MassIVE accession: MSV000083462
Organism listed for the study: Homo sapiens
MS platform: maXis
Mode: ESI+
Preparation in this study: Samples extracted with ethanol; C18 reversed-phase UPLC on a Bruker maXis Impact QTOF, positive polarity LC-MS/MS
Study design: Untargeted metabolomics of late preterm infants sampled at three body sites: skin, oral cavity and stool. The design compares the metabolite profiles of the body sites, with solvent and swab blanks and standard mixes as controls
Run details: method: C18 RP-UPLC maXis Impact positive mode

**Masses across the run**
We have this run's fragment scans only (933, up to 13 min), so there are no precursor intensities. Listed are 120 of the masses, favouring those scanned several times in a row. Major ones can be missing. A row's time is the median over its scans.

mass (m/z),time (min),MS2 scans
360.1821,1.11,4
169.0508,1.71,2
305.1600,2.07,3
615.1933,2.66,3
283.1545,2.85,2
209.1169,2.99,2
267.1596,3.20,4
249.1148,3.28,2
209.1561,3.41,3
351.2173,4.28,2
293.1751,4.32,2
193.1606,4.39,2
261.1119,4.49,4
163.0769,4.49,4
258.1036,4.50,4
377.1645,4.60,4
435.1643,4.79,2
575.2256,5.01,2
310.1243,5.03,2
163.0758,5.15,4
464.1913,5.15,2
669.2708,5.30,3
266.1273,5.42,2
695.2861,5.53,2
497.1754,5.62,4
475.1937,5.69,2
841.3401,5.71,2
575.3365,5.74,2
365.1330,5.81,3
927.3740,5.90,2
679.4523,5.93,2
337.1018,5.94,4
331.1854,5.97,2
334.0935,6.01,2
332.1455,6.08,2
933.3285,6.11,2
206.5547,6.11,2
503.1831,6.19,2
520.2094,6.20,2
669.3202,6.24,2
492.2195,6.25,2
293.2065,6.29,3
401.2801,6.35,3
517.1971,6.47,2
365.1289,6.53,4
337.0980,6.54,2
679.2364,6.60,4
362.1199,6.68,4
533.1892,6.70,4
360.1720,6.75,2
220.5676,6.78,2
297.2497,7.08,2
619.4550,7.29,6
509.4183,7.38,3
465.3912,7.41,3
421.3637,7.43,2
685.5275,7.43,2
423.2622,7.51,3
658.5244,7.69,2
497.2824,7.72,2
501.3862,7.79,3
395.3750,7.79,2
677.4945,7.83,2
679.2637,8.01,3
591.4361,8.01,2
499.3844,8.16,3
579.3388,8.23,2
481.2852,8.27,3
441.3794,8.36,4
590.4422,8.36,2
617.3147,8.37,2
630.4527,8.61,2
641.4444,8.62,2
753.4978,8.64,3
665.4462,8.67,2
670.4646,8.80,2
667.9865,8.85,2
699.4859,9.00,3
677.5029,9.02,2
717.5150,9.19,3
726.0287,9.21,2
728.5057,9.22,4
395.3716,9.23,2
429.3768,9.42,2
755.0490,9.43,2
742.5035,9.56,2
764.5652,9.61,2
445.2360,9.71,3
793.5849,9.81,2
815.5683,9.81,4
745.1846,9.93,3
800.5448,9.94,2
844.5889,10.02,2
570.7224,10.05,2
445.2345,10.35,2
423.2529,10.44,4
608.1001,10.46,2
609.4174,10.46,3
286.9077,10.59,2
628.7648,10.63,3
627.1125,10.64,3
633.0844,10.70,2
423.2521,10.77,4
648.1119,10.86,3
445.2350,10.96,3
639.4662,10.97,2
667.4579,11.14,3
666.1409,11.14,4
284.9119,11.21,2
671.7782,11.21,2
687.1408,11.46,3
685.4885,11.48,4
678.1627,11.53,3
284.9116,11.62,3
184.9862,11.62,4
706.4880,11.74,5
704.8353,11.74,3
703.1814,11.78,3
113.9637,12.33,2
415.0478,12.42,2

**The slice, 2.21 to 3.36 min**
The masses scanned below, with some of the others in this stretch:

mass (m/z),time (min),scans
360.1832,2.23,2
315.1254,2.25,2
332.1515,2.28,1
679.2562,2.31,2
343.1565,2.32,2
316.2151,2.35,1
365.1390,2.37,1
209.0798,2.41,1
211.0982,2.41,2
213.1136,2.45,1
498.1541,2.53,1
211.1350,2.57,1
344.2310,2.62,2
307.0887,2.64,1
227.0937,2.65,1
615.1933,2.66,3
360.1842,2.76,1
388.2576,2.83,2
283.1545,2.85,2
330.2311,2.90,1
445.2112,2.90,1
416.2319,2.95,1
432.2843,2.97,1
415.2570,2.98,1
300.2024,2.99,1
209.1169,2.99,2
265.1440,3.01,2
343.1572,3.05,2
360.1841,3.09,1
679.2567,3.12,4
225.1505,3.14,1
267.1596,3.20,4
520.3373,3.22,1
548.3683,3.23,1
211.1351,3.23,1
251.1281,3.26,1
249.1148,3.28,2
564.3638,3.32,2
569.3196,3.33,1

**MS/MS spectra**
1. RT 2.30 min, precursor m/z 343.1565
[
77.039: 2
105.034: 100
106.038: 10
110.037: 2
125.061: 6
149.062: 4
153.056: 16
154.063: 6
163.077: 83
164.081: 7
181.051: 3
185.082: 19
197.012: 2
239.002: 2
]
Likely Di(propylene glycol) dibenzoate, CC(COCC(C)OC(=O)c1ccccc1)OC(=O)c1ccccc1 or a close isomer (C20H22O5, [M+H]+).
Structure candidates for C20H22O5 [M+H]+, most likely first: Di(propylene glycol) dibenzoate, CC(COCC(C)OC(=O)c1ccccc1)OC(=O)c1ccccc1: 41%; 2-(2-benzoyloxypropoxy)propyl benzoate, CC(COC(=O)c1ccccc1)OCC(C)OC(=O)c1ccccc1: 19%; 3-(3-benzoyloxypropoxy)propyl benzoate, O=C(OCCCOCCCOC(=O)c1ccccc1)c1ccccc1: 9%; 2-(1-benzoyloxypropan-2-yloxy)propyl benzoate, CC(COC(=O)c1ccccc1)OC(C)COC(=O)c1ccccc1: 7%; none of these: 24%
Assigned peaks: 105.034 C7H5O+; 125.061 C7H9O2+; 153.056 C8H9O3+; 163.077 C10H11O2+; 185.082 C9H13O4+

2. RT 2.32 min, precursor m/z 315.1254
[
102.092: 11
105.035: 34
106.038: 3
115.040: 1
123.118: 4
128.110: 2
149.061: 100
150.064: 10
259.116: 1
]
Likely Diethylene glycol dibenzoate, O=C(OCCOCCOC(=O)c1ccccc1)c1ccccc1 or a close isomer (C18H18O5, [M+H]+).
Structure candidates for C18H18O5 [M+H]+, most likely first: Diethylene glycol dibenzoate, O=C(OCCOCCOC(=O)c1ccccc1)c1ccccc1: 48%; none of these: 52%
Assigned peaks: 105.035 C7H5O+; 149.061 C9H9O2+

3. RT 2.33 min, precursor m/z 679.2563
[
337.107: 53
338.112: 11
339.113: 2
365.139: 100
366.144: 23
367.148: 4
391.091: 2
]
Ranked ion formulas (unconfirmed): C33H43O15+, score 0.28; C31H44NaO15+, score 0.10.

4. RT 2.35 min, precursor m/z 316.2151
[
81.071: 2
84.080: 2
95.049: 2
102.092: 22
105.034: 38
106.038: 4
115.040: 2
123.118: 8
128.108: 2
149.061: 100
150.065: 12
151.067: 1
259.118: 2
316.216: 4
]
C16H30NO5+; most likely C16H29NO5 as [M+H]+. No structure assigned. A better scan would help confirm this.
Structure candidates for C16H29NO5 [M+H]+, most likely first: COC(=O)CCC(=O)OCCN1C(C)(C)CC(O)CC1(C)C: 9%; CC1(C)CC(OC(=O)CCCC(=O)O)CC(C)(C)N1CCO (in silico): 3%; none of these: 88%
Assigned peaks: 102.092 C5H12NO+; 105.034 C7H5O+; 123.118 C9H15+; 149.061 C9H9O2+; 316.216 precursor

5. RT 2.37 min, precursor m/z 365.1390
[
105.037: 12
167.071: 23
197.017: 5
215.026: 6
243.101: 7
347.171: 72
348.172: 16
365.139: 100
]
Tentative composition C20H22NaO5+. This ion alone may not settle the call.

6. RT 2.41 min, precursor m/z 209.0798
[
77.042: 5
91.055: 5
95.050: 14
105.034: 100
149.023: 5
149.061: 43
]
C11H13O4+; most likely C11H12O4 as [M+H]+. No structure assigned. A better scan would help confirm this.
Assigned peaks: 91.055 C7H7+; 95.050 C6H7O+; 105.034 C7H5O+; 149.023 C8H5O3+ (loss of C3H8O); 149.061 C9H9O2+ (loss of C2H4O2)

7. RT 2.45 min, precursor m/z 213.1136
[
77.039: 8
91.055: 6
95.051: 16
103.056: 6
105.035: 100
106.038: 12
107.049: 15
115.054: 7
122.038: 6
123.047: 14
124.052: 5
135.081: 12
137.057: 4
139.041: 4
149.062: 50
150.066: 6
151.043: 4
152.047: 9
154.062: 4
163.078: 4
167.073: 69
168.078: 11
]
C11H17O4+; most likely C11H16O4 as [M+H]+. No structure assigned.

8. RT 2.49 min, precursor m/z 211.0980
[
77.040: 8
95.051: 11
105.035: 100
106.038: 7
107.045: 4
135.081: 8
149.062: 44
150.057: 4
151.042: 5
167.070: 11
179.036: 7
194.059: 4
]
Likely 2-(2-Hydroxyethoxy)ethyl benzoate, O=C(OCCOCCO)c1ccccc1 (C11H14O4, [M+H]+).
Structure candidates for C11H14O4 [M+H]+, most likely first: 2-(2-Hydroxyethoxy)ethyl benzoate, O=C(OCCOCCO)c1ccccc1: 72%; none of these: 28%
Assigned peaks: 77.040 C6H5+ phenyl; 95.051 C6H7O+; 105.035 C7H5O+ benzoyl; 135.081 C9H11O+ (loss of C2H4O3); 149.062 C9H9O2+ (*CCOC(=O)c1ccccc1); 167.070 C9H11O3+ (loss of C2H4O)

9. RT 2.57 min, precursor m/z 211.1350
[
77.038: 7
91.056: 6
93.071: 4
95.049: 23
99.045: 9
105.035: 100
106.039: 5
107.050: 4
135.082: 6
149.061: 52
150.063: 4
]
Tentative composition C12H19O3+. A better scan would help confirm this.
Assigned peaks: 77.038 C6H5+; 91.056 C7H7+; 95.049 C6H7O+; 99.045 C5H7O2+; 105.035 C7H5O+; 135.082 C9H11O+ (loss of C3H8O2); 149.061 C9H9O2+

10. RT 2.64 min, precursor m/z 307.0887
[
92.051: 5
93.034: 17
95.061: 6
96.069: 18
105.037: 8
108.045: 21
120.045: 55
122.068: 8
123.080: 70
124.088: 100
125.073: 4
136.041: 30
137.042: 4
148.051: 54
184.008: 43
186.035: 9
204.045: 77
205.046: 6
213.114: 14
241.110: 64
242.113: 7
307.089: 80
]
Likely Cc1cc(C)nc(NS(=O)(=O)c2ccc(NC=O)cc2)n1 (C13H14N4O3S, [M+H]+).
Structure candidates for C13H14N4O3S [M+H]+, most likely first: Cc1cc(C)nc(NS(=O)(=O)c2ccc(NC=O)cc2)n1: 72%; none of these: 28%
Assigned peaks: 92.051 C6H6N+; 93.034 C6H5O+; 95.061 C5H7N2+; 105.037 C4H9OS+; 108.045 C6H6NO+; 120.045 C7H6NO+ (*c1ccc(NC=O)cc1); 123.080 C8H11O+; 124.088 C6H10N3+ (*Nc1nc(C)cc(C)n1); 125.073 C6H9N2O+; 148.051 C7H6N3O+; 184.008 C7H6NO3S+ (*S(=O)(=O)c1ccc(NC=O)cc1); 204.045 C6H10N3O3S+; 213.114 C12H13N4+ (loss of CH2O3S); 241.110 C13H13N4O+ (loss of H2O2S); 307.089 precursor

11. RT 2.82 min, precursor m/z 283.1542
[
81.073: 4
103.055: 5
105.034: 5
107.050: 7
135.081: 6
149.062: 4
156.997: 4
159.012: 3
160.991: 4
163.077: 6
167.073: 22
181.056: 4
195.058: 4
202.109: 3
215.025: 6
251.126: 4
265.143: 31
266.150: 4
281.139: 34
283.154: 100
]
Tentative composition C15H23O5+. A better scan would help confirm this.

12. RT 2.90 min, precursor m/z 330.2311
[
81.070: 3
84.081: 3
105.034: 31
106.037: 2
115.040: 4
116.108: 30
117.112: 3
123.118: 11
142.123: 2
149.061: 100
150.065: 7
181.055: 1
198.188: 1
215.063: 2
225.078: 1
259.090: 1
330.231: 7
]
Ranked ion formulas (unconfirmed): C16H33N3O2P+, score 0.47.

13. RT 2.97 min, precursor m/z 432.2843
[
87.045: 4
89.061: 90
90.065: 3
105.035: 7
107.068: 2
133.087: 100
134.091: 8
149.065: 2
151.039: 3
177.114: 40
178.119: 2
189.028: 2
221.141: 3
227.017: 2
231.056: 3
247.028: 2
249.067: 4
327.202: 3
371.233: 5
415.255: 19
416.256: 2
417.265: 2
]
Likely Nonaethylene glycol, OCCOCCOCCOCCOCCOCCOCCOCCOCCO (C18H38O10, [M+NH4]+). Class: Organooxygen compounds.
Structure candidates for C18H38O10 [M+NH4]+, most likely first: Nonaethylene glycol, OCCOCCOCCOCCOCCOCCOCCOCCOCCO: 86%; none of these: 14%
Assigned peaks: 87.045 C4H7O2+; 89.061 C4H9O2+ (*CCOCCO); 105.035 C7H5O+; 133.087 C6H13O3+ (*CCOCCOCCO); 177.114 C8H17O4+ (*CCOCCOCCOCCO); 415.255 C18H39O10+ (loss of NH3)

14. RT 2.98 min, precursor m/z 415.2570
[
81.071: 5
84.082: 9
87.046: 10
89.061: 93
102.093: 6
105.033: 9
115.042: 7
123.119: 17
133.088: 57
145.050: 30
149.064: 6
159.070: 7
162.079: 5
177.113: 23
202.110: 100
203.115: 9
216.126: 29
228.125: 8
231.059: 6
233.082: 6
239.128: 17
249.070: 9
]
Comes out with scan 13, and the two masses fit one molecule, C18H38O10, as [M+NH4]+ there and [M+H]+ here. That would make the ion C18H39O10+.
Assigned peaks: 81.071 C6H9+; 87.046 C4H7O2+; 89.061 C4H9O2+; 105.033 C7H5O+; 123.119 C9H15+; 133.088 C6H13O3+; 145.050 C6H9O4+; 177.113 C8H17O4+

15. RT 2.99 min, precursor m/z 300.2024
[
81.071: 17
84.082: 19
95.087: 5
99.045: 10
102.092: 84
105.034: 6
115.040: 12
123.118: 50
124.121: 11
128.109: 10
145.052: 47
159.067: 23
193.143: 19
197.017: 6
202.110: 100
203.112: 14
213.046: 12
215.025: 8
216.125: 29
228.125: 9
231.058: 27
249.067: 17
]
Likely magnesium adduct ion: MgC12H31NO4Na+.

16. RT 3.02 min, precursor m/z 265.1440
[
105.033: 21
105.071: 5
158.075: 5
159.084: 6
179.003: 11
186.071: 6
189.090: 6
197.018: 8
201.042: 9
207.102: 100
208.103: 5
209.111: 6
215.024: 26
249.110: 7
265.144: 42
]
Tentative composition C15H21O4+.
Assigned peaks: 105.033 C7H5O+; 105.071 C8H9+; 189.090 C12H13O2+ (loss of C3H8O2); 207.102 C12H15O3+ (loss of C3H6O); 249.110 C14H17O4+ (loss of CH4); 265.144 precursor

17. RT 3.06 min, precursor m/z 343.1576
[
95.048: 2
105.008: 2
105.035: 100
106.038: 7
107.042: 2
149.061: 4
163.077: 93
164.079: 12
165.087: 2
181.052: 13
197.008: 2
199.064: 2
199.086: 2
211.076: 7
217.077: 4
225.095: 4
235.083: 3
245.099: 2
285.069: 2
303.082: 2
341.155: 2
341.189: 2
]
[M+H]+ of C20H22O5; best candidate, uncertain: Di(propylene glycol) dibenzoate, CC(COCC(C)OC(=O)c1ccccc1)OC(=O)c1ccccc1.
Structure candidates for C20H22O5 [M+H]+, most likely first: Di(propylene glycol) dibenzoate, CC(COCC(C)OC(=O)c1ccccc1)OC(=O)c1ccccc1: 59%; 2-(2-benzoyloxypropoxy)propyl benzoate, CC(COC(=O)c1ccccc1)OCC(C)OC(=O)c1ccccc1: 11%; 3-(3-benzoyloxypropoxy)propyl benzoate, O=C(OCCCOCCCOC(=O)c1ccccc1)c1ccccc1: 10%; 2-(1-benzoyloxypropan-2-yloxy)propyl benzoate, CC(COC(=O)c1ccccc1)OC(C)COC(=O)c1ccccc1: 9%; none of these: 11%
Assigned peaks: 105.035 C7H5O+; 163.077 C10H11O2+; 181.052 C9H9O4+; 211.076 C14H11O2+

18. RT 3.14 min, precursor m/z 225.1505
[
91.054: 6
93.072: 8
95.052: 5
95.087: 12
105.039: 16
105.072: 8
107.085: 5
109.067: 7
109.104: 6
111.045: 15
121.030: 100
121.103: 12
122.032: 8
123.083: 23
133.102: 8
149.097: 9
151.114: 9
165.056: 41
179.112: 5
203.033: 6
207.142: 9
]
C13H21O3+; most likely C13H20O3 as [M+H]+. No structure assigned.
Assigned peaks: 91.054 C7H7+; 93.072 C7H9+; 95.087 C7H11+; 107.085 C8H11+; 111.045 C6H7O2+; 121.030 C7H5O2+; 121.103 C9H13+; 133.102 C10H13+ (loss of C3H8O3); 149.097 C10H13O+ (loss of C3H8O2)

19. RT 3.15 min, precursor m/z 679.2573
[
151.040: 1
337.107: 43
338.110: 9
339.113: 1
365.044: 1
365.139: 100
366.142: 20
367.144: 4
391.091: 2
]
Ranked ion formulas (unconfirmed): C31H44NaO15+, score 0.11; C28H43N2O17+, score 0.10.

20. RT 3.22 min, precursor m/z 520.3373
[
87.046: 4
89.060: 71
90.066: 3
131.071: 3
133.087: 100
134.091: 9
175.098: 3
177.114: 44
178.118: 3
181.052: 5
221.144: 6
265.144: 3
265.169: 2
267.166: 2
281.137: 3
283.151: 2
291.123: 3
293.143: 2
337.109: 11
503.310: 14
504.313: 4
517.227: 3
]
Tentative: undecaethylene glycol (C22H46O12, [M+NH4]+), OCCOCCOCCOCCOCCOCCOCCOCCOCCOCCOCCO, or a close isomer.
Assigned peaks: 87.046 C4H7O2+; 89.060 C4H9O2+; 131.071 C6H11O3+; 133.087 C6H13O3+; 175.098 C8H15O4+; 177.114 C8H17O4+; 503.310 C22H47O12+ (loss of NH3)

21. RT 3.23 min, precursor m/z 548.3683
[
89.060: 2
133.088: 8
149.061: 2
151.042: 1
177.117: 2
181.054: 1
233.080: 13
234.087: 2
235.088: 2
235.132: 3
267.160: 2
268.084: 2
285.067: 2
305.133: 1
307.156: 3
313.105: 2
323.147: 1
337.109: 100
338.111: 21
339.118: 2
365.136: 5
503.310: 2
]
Composition C24H54NO12+; not identified further. A better scan would help confirm this. Much of the strong signal is not assigned to this ion.

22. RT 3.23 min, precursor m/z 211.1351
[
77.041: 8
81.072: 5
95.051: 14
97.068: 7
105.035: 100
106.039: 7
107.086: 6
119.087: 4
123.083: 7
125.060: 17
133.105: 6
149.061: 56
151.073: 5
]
C12H19O3+; most likely C12H18O3 as [M+H]+. No structure assigned.
Assigned peaks: 81.072 C6H9+; 95.051 C6H7O+; 105.035 C7H5O+; 107.086 C8H11+; 119.087 C9H11+ (loss of C3H8O3); 125.060 C7H9O2+ (loss of C5H10O); 149.061 C9H9O2+

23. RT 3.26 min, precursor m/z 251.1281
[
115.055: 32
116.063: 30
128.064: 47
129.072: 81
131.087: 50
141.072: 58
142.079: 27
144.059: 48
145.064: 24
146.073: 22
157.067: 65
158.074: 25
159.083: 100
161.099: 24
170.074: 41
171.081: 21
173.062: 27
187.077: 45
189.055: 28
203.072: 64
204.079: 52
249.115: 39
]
Tentative composition C12H20NaO4+. This ion alone may not settle the call.

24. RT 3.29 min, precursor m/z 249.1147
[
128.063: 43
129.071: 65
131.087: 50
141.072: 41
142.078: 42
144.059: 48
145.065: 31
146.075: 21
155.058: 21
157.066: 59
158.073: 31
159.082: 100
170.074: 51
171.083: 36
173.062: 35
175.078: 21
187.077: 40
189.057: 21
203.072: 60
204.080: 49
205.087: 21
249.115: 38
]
Composition C14H17O4+; not identified further.
Assigned peaks: 129.071 C10H9+; 131.087 C10H11+; 141.072 C11H9+; 145.065 C10H9O+; 157.066 C11H9O+ (loss of C3H8O3); 159.082 C11H11O+ (loss of C3H6O3); 173.062 C11H9O2+ (loss of C3H8O2); 187.077 C12H11O2+ (loss of C2H6O2); 189.057 C11H9O3+ (loss of C3H8O); 203.072 C12H11O3+ (loss of C2H6O); 249.115 precursor

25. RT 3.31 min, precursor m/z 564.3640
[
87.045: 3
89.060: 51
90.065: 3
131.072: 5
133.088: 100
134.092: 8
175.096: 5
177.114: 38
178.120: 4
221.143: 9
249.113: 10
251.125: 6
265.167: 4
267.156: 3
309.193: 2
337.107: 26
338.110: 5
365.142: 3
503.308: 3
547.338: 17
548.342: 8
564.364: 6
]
Composition C24H54NO13+; not identified further.
Assigned peaks: 89.060 C4H9O2+; 131.072 C6H11O3+; 133.088 C6H13O3+; 175.096 C8H15O4+; 249.113 C14H17O4+; 251.125 C14H19O4+; 265.167 C12H25O6+; 547.338 C24H51O13+ (loss of NH3); 564.364 precursor

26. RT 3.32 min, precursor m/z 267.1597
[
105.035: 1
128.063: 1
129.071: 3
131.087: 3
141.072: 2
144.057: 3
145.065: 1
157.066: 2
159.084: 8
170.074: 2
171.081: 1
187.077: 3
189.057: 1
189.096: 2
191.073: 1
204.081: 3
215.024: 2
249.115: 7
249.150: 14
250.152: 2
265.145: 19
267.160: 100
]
Composition C15H23O4+; not identified further. May be an in-source fragment.

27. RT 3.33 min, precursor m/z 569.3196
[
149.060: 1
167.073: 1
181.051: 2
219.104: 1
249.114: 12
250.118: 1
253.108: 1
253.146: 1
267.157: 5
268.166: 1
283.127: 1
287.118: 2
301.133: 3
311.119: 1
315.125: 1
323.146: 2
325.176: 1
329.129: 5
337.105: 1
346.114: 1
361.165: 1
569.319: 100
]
Likely dodecaethylene glycol, OCCOCCOCCOCCOCCOCCOCCOCCOCCOCCOCCOCCO or a close isomer (C24H50O13, [M+Na]+). This ion alone may not settle the call.
Assigned peaks: 149.060 C9H9O2+; 181.051 C9H9O4+; 219.104 C13H15O3+; 249.114 C14H17O4+; 253.146 C14H21O4+; 569.319 precursor

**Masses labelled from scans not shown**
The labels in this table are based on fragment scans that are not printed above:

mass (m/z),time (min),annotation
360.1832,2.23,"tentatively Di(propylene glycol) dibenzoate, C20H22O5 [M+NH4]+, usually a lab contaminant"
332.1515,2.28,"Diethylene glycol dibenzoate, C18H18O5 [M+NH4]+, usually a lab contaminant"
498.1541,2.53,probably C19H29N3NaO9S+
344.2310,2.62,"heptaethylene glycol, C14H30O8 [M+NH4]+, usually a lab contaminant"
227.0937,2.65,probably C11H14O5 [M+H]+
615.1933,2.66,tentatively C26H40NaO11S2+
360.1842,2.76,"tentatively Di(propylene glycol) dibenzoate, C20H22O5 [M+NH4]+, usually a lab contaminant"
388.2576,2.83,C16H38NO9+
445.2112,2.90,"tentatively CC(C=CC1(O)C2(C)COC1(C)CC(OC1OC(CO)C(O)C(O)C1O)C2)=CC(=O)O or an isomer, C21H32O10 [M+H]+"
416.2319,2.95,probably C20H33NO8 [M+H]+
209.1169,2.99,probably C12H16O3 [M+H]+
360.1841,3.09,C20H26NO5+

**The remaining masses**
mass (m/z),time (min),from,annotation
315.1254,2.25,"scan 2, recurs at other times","likely Diethylene glycol dibenzoate or an isomer, C18H18O5 [M+H]+, usually a lab contaminant (perhaps background, or a peak's tail)"
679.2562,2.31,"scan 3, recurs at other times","unknown (perhaps background, or a peak's tail)"
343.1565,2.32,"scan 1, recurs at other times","likely Di(propylene glycol) dibenzoate or an isomer, C20H22O5 [M+H]+, usually a lab contaminant (perhaps background, or a peak's tail)"
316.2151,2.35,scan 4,probably C16H29NO5 [M+H]+
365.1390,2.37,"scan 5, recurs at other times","tentatively C20H22NaO5+ (perhaps background, or a peak's tail)"
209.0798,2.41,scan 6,probably C11H12O4 [M+H]+
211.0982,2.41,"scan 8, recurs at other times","likely 2-(2-Hydroxyethoxy)ethyl benzoate, C11H14O4 [M+H]+, usually a lab contaminant (perhaps background, or a peak's tail)"
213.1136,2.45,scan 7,probably C11H16O4 [M+H]+
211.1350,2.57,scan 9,tentatively C12H19O3+
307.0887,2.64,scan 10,"likely Cc1cc(C)nc(NS(=O)(=O)c2ccc(NC=O)cc2)n1, C13H14N4O3S [M+H]+"
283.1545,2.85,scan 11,tentatively C15H23O5+
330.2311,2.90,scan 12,unknown
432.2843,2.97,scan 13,"likely Nonaethylene glycol, C18H38O10 [M+NH4]+, usually a lab contaminant"
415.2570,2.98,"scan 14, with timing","probably [M+H]+ of the molecule that gives 432.2843 (likely Nonaethylene glycol), usually a lab contaminant"
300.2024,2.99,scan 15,probably a magnesium adduct ion
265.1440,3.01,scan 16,tentatively C15H21O4+
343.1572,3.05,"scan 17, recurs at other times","tentatively Di(propylene glycol) dibenzoate, C20H22O5 [M+H]+, usually a lab contaminant (perhaps background, or a peak's tail)"
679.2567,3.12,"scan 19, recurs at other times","unknown (perhaps background, or a peak's tail)"
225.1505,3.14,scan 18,probably C13H20O3 [M+H]+
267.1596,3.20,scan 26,probably C15H23O4+
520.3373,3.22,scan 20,"tentatively undecaethylene glycol or an isomer, C22H46O12 [M+NH4]+, usually a lab contaminant"
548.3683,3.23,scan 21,probably C24H54NO12+ (the spectrum may be mixed)
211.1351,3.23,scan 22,probably C12H18O3 [M+H]+
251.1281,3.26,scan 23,tentatively C12H20NaO4+
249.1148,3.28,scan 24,C14H17O4+
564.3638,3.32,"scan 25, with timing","probably [M+NH4]+ of the molecule that gives 569.3196 (likely dodecaethylene glycol or an isomer), usually a lab contaminant"
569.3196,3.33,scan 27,"likely dodecaethylene glycol or an isomer, C24H50O13 [M+Na]+, usually a lab contaminant"

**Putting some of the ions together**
- At 2.97 min, 2 masses probably come from one molecule, likely Nonaethylene glycol (C18H38O10), usually a lab contaminant: 432.2843 [M+NH4]+ and 415.2570 [M+H]+.
- At 3.33 min, 2 masses probably come from one molecule, likely dodecaethylene glycol or an isomer (C24H50O13), usually a lab contaminant: 569.3196 [M+Na]+ and 564.3638 [M+NH4]+.